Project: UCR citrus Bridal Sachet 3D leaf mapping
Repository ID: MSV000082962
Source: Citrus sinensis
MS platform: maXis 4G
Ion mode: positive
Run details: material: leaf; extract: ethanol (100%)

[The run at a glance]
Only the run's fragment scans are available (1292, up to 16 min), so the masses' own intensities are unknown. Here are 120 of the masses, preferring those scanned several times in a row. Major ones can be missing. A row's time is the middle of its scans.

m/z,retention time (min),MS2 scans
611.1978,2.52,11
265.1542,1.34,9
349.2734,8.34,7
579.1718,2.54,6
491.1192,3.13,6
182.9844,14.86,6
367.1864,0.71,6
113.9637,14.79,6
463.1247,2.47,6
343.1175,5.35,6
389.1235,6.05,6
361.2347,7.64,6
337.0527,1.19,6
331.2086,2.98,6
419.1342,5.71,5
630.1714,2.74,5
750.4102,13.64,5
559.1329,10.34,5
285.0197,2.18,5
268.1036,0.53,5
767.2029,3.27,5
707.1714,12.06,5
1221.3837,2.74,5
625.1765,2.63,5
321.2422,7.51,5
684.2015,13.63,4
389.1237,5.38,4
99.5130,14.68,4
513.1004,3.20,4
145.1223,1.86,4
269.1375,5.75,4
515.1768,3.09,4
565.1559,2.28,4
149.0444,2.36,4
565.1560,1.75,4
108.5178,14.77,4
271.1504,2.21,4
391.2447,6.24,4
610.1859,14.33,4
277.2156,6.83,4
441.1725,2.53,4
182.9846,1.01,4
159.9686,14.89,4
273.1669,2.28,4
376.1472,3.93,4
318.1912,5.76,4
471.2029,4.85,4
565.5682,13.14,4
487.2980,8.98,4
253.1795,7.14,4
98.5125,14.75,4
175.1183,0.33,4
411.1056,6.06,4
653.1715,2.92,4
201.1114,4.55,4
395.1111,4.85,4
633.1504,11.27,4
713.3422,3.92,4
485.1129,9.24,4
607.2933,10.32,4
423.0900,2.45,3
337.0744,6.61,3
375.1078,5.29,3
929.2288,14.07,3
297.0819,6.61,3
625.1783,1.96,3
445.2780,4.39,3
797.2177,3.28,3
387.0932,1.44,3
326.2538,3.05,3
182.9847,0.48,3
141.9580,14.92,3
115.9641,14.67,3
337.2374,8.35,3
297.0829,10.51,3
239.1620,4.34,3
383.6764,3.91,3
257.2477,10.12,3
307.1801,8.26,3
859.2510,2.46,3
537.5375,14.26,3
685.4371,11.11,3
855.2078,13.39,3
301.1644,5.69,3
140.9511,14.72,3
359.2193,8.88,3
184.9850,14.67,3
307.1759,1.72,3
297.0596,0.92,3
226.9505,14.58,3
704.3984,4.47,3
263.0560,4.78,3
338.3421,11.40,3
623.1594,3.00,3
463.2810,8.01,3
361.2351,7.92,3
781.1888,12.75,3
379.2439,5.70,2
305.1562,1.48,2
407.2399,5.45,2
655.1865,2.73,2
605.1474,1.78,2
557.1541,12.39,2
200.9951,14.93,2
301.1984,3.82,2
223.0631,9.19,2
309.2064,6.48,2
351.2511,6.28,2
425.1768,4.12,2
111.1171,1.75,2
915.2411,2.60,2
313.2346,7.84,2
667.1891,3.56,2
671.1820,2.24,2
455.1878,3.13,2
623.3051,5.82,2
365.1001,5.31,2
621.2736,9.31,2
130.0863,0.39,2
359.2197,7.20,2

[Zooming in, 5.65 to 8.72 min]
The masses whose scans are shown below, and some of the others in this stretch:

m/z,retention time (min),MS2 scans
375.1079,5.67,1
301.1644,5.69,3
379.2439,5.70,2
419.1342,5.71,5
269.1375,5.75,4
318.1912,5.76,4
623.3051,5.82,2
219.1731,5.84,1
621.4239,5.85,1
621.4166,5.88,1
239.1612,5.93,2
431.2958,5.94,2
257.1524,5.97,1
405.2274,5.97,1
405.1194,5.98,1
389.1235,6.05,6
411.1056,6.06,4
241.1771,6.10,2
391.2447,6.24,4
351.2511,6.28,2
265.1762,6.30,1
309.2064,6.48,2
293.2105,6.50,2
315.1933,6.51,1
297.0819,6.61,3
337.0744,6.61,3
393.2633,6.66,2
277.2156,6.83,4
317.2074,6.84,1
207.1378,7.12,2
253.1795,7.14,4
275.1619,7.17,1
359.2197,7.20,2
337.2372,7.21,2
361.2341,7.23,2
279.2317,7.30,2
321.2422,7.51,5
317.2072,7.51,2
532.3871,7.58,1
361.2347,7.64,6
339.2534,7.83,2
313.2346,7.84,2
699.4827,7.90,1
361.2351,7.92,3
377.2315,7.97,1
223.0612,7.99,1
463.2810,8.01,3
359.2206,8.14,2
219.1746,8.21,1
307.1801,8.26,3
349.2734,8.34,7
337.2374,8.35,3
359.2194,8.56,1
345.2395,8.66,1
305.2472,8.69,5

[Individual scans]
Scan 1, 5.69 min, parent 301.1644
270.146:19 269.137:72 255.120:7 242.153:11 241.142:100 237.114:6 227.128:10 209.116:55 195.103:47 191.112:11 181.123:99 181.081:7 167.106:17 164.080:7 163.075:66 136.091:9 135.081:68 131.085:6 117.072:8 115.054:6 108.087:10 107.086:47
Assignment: Ion C15H25O6+, likely [M+H]+ of C15H24O6; structure open. Confidence 0.95.
Fragment ions: 107.086 = C8H11+; 115.054 = C9H7+; 131.085 = C10H11+; 135.081 = C9H11O+; 163.075 = C10H11O2+; 167.106 = C10H15O2+; 181.123 = C11H17O2+; 209.116 = C12H17O3+; 227.128 = C12H19O4+; 241.142 = C13H21O4+; 255.120 = C13H19O5+; 269.137 = C14H21O5+

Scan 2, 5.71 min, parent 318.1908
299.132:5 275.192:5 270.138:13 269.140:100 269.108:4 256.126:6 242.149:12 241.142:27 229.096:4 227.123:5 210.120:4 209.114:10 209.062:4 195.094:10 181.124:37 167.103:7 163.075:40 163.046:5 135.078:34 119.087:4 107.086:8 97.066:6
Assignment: Elutes with scan 1, and the two masses fit one molecule, C15H24O6, as [M+H]+ there and [M+NH4]+ here. So this ion is probably C15H28NO6+.
Fragment ions: 97.066 = C6H9O+; 107.086 = C8H11+; 135.078 = C9H11O+; 163.075 = C10H11O2+; 241.142 = C13H21O4+; 269.140 = C14H21O5+

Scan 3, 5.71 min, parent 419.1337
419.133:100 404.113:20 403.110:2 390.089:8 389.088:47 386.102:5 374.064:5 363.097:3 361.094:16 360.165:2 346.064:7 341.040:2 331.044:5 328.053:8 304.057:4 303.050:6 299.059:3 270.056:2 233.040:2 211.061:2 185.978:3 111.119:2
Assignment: Ion C21H23O9+, likely [M+H]+ of C21H22O9; structure open. Confidence 0.99.
Fragment ions: 211.061 = C10H11O5+; 303.050 = C15H11O7+; 331.044 = C16H11O8+; 361.094 = C18H17O8+; 389.088 = C19H17O9+; 419.133 = C21H23O9+ precursor

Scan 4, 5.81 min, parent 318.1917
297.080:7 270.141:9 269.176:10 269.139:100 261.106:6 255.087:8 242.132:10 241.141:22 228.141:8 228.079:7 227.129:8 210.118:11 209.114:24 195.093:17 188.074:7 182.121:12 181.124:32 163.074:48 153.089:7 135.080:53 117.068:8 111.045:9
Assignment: Appears at about the same time as scan 1, and the two masses fit one molecule, C15H24O6, as [M+H]+ there and [M+NH4]+ here. So this ion is probably C15H28NO6+.
Fragment ions: 117.068 = C9H9+; 135.080 = C9H11O+; 163.074 = C10H11O2+; 209.114 = C12H17O3+; 241.141 = C13H21O4+; 269.139 = C14H21O5+

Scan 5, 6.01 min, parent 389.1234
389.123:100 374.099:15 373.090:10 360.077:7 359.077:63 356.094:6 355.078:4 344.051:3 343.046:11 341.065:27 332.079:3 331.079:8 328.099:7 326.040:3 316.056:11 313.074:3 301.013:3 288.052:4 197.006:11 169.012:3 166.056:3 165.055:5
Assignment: C20H20O8, [M+H]+: 5-Demethylnobiletin or an isomer (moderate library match). COc1ccc(-c2cc(=O)c3c(O)c(OC)c(OC)c(OC)c3o2)cc1OC.
Fragment ions: 165.055 = C9H9O3+; 169.012 = C7H5O5+; 197.006 = C8H5O6+; 331.079 = C17H15O7+; 341.065 = C18H13O7+; 355.078 = C19H15O7+; 359.077 = C18H15O8+; 373.090 = C19H17O8+; 389.123 = C20H21O8+ precursor

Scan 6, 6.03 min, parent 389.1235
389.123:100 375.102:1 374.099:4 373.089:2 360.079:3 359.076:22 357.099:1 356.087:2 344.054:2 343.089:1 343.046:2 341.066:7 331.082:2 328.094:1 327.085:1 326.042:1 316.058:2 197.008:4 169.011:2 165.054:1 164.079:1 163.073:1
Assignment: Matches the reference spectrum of 5-Demethylnobiletin. Formula C20H20O8, ion [M+H]+, structure O(C)c1ccc(-c2cc(=O)c3c(O)c(OC)c(OC)c(OC)c3o2)cc1OC.
Fragment ions: 165.054 = C9H9O3+; 169.011 = C7H5O5+; 197.008 = C8H5O6+; 327.085 = C18H15O6+; 331.082 = C17H15O7+; 341.066 = C18H13O7+; 357.099 = C19H17O7+; 359.076 = C18H15O8+; 373.089 = C19H17O8+; 389.123 = C20H21O8+ precursor

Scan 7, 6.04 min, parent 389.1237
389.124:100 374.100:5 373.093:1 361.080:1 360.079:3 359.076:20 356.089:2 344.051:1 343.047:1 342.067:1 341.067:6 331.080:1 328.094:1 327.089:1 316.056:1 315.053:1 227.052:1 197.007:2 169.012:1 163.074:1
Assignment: [M+H]+, C20H20O8, COc1ccc(-c2cc(=O)c3c(O)c(OC)c(OC)c(OC)c3o2)cc1OC, 5-Demethylnobiletin [level 2].
Fragment ions: 163.074 = C10H11O2+; 169.012 = C7H5O5+; 197.007 = C8H5O6+; 331.080 = C17H15O7+; 341.067 = C18H13O7+; 359.076 = C18H15O8+; 373.093 = C19H17O8+; 389.124 = C20H21O8+ precursor

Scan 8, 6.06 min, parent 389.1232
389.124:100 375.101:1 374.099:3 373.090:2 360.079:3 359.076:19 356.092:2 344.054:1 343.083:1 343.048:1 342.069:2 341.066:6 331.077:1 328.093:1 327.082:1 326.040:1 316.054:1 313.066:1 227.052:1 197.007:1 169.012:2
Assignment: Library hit: 5-Demethylnobiletin; C20H20O8; [M+H]+; COc1ccc(-c2cc(=O)c3c(O)c(OC)c(OC)c(OC)c3o2)cc1OC.
Fragment ions: 169.012 = C7H5O5+; 197.007 = C8H5O6+; 327.082 = C18H15O6+; 331.077 = C17H15O7+; 341.066 = C18H13O7+; 343.083 = C18H15O7+; 359.076 = C18H15O8+; 373.090 = C19H17O8+; 389.124 = C20H21O8+ precursor

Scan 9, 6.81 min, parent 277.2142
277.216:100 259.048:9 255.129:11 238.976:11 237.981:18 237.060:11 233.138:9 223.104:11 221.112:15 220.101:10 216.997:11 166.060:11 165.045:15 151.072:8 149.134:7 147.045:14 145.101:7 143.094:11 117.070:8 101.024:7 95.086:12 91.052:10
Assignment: Composition C18H29O2+; not identified further. This scan alone may not settle the call.

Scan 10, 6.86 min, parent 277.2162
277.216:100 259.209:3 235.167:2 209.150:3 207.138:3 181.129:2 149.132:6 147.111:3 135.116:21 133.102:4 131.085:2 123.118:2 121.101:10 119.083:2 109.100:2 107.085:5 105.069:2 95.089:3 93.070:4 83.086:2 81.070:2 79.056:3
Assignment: Composition C18H29O2+; not identified further. Confidence 1.00.
Fragment ions: 81.070 = C6H9+; 83.086 = C6H11+; 93.070 = C7H9+; 105.069 = C8H9+; 107.085 = C8H11+; 109.100 = C8H13+; 121.101 = C9H13+; 123.118 = C9H15+; 131.085 = C10H11+; 133.102 = C10H13+; 135.116 = C10H15+; 149.132 = C11H17+; 207.138 = C13H19O2+; 235.167 = C15H23O2+; 277.216 = C18H29O2+ precursor

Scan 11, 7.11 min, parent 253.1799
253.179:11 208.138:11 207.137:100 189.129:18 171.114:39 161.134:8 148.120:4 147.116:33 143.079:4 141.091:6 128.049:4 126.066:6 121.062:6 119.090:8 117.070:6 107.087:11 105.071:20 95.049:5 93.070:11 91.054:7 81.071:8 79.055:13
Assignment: Ion C15H25O3+, likely [M+H]+ of C15H24O3; structure open. This scan alone may not settle the call. Confidence 0.78.
Fragment ions: 79.055 = C6H7+; 81.071 = C6H9+; 91.054 = C7H7+; 93.070 = C7H9+; 95.049 = C6H7O+; 105.071 = C8H9+; 107.087 = C8H11+; 117.070 = C9H9+; 141.091 = C8H13O2+; 147.116 = C11H15+; 207.137 = C13H19O2+; 253.179 = C15H25O3+ precursor

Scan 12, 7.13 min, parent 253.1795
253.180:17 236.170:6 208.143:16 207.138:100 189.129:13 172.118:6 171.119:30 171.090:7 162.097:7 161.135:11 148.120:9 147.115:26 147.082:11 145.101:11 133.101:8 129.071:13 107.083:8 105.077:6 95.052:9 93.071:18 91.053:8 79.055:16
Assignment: Ion C15H25O3+, likely [M+H]+ of C15H24O3; structure open. This scan alone may not settle the call. Confidence 0.74.
Fragment ions: 79.055 = C6H7+; 91.053 = C7H7+; 93.071 = C7H9+; 133.101 = C10H13+; 147.115 = C11H15+; 207.138 = C13H19O2+; 253.180 = C15H25O3+ precursor

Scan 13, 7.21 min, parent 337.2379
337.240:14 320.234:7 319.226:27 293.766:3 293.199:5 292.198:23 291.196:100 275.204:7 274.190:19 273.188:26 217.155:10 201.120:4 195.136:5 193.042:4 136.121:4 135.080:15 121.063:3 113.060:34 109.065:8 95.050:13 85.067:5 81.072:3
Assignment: Composition C20H33O4+; not identified further. Confidence 0.96. Likely class: Fatty Acyls.
Fragment ions: 95.050 = C6H7O+; 109.065 = C7H9O+; 113.060 = C6H9O2+; 135.080 = C9H11O+; 195.136 = C12H19O2+; 291.196 = C18H27O3+; 319.226 = C20H31O3+; 337.240 = C20H33O4+ precursor

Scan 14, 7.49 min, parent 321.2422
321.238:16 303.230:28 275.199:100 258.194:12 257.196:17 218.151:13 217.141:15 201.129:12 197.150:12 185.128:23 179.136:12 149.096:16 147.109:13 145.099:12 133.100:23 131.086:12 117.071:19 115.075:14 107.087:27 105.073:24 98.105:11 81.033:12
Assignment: Composition C20H33O3+; not identified further. Confidence 0.99.
Fragment ions: 81.033 = C5H5O+; 115.075 = C6H11O2+; 117.071 = C9H9+; 131.086 = C10H11+; 133.100 = C10H13+; 149.096 = C10H13O+; 275.199 = C18H27O2+; 303.230 = C20H31O2+; 321.238 = C20H33O3+ precursor

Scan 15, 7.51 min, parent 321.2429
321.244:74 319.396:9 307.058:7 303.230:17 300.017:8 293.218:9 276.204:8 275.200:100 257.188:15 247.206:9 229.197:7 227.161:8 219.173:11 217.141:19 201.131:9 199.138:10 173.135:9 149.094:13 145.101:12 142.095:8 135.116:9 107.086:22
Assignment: Composition C20H33O3+; not identified further. Confidence 0.97.
Fragment ions: 107.086 = C8H11+; 135.116 = C10H15+; 145.101 = C11H13+; 219.173 = C15H23O+; 227.161 = C13H23O3+; 247.206 = C17H27O+; 257.188 = C18H25O+; 275.200 = C18H27O2+; 303.230 = C20H31O2+; 321.244 = C20H33O3+ precursor

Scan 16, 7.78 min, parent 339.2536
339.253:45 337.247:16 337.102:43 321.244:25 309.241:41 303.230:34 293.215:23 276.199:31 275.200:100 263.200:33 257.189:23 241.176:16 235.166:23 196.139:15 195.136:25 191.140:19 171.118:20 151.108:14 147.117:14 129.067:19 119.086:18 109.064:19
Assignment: Composition C20H35O4+; not identified further. Confidence 0.91.
Fragment ions: 109.064 = C7H9O+; 119.086 = C9H11+; 147.117 = C11H15+; 171.118 = C13H15+; 195.136 = C12H19O2+; 235.166 = C15H23O2+; 257.189 = C18H25O+; 263.200 = C17H27O2+; 275.200 = C18H27O2+; 303.230 = C20H31O2+; 309.241 = C19H33O3+; 321.244 = C20H33O3+

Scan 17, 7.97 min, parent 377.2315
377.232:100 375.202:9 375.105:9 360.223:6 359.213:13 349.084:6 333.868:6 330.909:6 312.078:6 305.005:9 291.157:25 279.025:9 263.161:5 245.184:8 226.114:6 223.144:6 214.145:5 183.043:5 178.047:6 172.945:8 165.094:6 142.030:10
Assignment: Ion formula probably C20H34NaO5+. This scan alone may not settle the call.

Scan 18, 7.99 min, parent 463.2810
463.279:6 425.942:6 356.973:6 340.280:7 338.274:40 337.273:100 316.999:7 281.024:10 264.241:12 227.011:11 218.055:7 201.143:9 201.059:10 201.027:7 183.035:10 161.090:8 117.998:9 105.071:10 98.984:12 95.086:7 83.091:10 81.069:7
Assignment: Likely CCCCCC=CCC=CCCCCCCCC(=O)OCC(O)COP(=O)(O)OCC or a close isomer (C23H43O7P, [M+H]+). Confidence 0.72.
Fragment ions: 81.069 = C6H9+; 95.086 = C7H11+; 98.984 = H4O4P+; 105.071 = C8H9+; 337.273 = C21H37O3+; 463.279 = C23H44O7P+ precursor

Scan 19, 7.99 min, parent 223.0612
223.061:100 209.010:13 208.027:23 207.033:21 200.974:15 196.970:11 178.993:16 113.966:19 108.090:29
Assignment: Reads as siloxane background ion. This scan alone may not settle the call. Confidence 0.93.

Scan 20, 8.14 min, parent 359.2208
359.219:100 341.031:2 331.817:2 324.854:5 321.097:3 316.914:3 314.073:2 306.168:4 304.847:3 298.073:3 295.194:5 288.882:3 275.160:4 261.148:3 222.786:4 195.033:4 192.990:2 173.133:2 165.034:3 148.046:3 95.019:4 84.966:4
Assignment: Ion formula probably C20H32NaO4+. This scan alone may not settle the call.

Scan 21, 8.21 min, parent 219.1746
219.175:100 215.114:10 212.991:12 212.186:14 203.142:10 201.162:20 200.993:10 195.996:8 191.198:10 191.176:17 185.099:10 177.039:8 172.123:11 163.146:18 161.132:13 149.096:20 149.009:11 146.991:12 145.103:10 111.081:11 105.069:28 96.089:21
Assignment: Ion formula probably C15H23O+.

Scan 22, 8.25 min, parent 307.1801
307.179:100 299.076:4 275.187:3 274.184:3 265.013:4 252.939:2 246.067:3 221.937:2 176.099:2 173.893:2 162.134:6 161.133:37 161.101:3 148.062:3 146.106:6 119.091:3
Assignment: Composition C20H23N2O+; not identified further. Confidence 1.00.
Fragment ions: 161.133 = C12H17+; 307.179 = C20H23N2O+ precursor

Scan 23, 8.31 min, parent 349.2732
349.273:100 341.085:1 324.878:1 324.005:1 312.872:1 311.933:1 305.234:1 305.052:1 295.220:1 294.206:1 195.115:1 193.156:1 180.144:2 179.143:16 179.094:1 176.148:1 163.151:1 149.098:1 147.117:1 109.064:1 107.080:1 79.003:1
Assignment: Ion formula probably C22H37O3+. Confidence 0.82.
Chance of each structure for C22H36O3 [M+H]+: 12,15-Epoxy-13,14-dimethyleicosa-10,12,14-trienoic acid, CCCCCc1oc(C=CCCCCCCCCC(=O)O)c(C)c1C, p=5%; CCCC=Cc1oc(CCCCCCCCCCC(=O)O)c(C)c1C, p=4%; CC12CCC(O)CC1CCC1(C)C2CCC2(C)C1CCC21OCCO1, p=4%; none of these, p=87%
Fragment ions: 109.064 = C7H9O+; 147.117 = C11H15+; 179.143 = C12H19O+; 193.156 = C13H21O+; 349.273 = C22H37O3+ precursor

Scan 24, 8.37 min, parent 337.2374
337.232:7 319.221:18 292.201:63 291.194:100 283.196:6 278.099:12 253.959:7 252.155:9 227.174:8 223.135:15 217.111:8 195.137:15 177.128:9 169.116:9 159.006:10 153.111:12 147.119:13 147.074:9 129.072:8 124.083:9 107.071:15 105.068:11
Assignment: Composition C20H33O4+; not identified further. Confidence 0.94.
Fragment ions: 105.068 = C8H9+; 107.071 = C4H11O3+; 177.128 = C12H17O+; 195.137 = C12H19O2+; 291.194 = C18H27O3+; 337.232 = C20H33O4+ precursor

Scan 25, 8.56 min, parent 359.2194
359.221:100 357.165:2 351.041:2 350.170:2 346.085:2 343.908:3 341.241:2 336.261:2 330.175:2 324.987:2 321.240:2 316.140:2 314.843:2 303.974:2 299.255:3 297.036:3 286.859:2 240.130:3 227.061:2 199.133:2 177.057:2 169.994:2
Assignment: Ion formula probably C20H32NaO4+. Another ion of the same compound would help confirm this.

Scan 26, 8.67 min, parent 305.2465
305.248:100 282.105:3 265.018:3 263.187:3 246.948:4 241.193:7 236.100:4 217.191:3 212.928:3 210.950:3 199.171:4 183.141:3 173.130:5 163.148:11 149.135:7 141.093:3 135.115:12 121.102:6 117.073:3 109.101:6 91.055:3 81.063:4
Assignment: Composition C20H33O2+; not identified further.

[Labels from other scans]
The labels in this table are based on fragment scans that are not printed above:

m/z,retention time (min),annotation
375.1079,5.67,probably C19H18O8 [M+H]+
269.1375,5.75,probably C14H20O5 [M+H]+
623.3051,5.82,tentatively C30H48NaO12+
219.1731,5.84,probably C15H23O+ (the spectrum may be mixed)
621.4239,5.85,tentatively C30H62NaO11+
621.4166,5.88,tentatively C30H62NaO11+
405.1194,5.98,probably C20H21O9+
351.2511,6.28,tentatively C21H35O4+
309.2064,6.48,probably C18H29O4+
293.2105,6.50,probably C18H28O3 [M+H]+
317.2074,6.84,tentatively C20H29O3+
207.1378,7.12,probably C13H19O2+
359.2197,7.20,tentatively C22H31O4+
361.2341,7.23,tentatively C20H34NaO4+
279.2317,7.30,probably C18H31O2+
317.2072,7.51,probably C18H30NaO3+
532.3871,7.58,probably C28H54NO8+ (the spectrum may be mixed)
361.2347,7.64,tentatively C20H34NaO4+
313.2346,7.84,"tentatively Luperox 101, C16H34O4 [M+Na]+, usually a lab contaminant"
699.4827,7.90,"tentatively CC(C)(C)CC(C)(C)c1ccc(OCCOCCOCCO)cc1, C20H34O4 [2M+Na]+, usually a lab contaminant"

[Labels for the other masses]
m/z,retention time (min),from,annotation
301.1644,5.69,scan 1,probably C15H24O6 [M+H]+
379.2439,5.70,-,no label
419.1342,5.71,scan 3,probably C21H22O9 [M+H]+
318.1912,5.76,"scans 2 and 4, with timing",probably [M+NH4]+ of the molecule that gives 301.1644 (C15H24O6)
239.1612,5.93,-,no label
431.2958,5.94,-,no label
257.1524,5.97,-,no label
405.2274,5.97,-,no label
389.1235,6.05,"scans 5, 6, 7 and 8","putatively 5-Demethylnobiletin, C20H20O8 [M+H]+"
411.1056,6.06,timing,probably [M+Na]+ of the molecule that gives 389.1235 (putatively 5-Demethylnobiletin)
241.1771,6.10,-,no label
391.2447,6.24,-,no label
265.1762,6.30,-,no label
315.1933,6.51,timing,probably [M+Na]+ of the molecule that gives 293.2105 (C18H28O3)
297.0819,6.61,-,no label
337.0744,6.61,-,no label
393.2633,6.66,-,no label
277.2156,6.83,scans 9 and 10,probably C18H29O2+
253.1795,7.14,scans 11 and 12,probably C15H24O3 [M+H]+
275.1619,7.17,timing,probably [M+Na]+ of the molecule that gives 253.1795 (C15H24O3)
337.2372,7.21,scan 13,C20H33O4+
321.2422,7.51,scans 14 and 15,C20H33O3+
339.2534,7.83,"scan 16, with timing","probably [M+H]+ of the molecule that gives 699.4827 (tentatively CC(C)(C)CC(C)(C)c1ccc(OCCOCCOCCO)cc1), usually a lab contaminant"
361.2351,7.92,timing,"probably [M+Na]+ of the molecule that gives 699.4827 (tentatively CC(C)(C)CC(C)(C)c1ccc(OCCOCCOCCO)cc1), usually a lab contaminant"
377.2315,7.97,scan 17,tentatively C20H34NaO5+
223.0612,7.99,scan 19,probably a siloxane background ion
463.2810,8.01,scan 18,"likely CCCCCC=CCC=CCCCCCCCC(=O)OCC(O)COP(=O)(O)OCC or an isomer, C23H43O7P [M+H]+"
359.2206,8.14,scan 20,tentatively C20H32NaO4+
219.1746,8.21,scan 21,tentatively C15H23O+
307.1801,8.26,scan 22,C20H23N2O+
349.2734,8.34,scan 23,tentatively C22H37O3+
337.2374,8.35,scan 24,C20H33O4+
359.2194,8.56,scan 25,tentatively C20H32NaO4+
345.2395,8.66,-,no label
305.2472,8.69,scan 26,probably C20H33O2+

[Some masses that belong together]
- At 5.69 min, 2 masses probably come from one molecule, C15H24O6: 301.1644 [M+H]+ and 318.1912 [M+NH4]+.
- At 6.05 min, 2 masses probably come from one molecule, putatively 5-Demethylnobiletin (C20H20O8): 389.1235 [M+H]+ and 411.1056 [M+Na]+.
- At 6.50 min, 2 masses probably come from one molecule, C18H28O3: 293.2105 [M+H]+ and 315.1933 [M+Na]+.
- At 7.14 min, 2 masses probably come from one molecule, C15H24O3: 253.1795 [M+H]+ and 275.1619 [M+Na]+.
- At 7.90 min, 3 masses probably come from one molecule, tentatively CC(C)(C)CC(C)(C)c1ccc(OCCOCCOCCO)cc1 (C20H34O4), usually a lab contaminant: 699.4827 [2M+Na]+, 339.2534 [M+H]+ and 361.2351 [M+Na]+.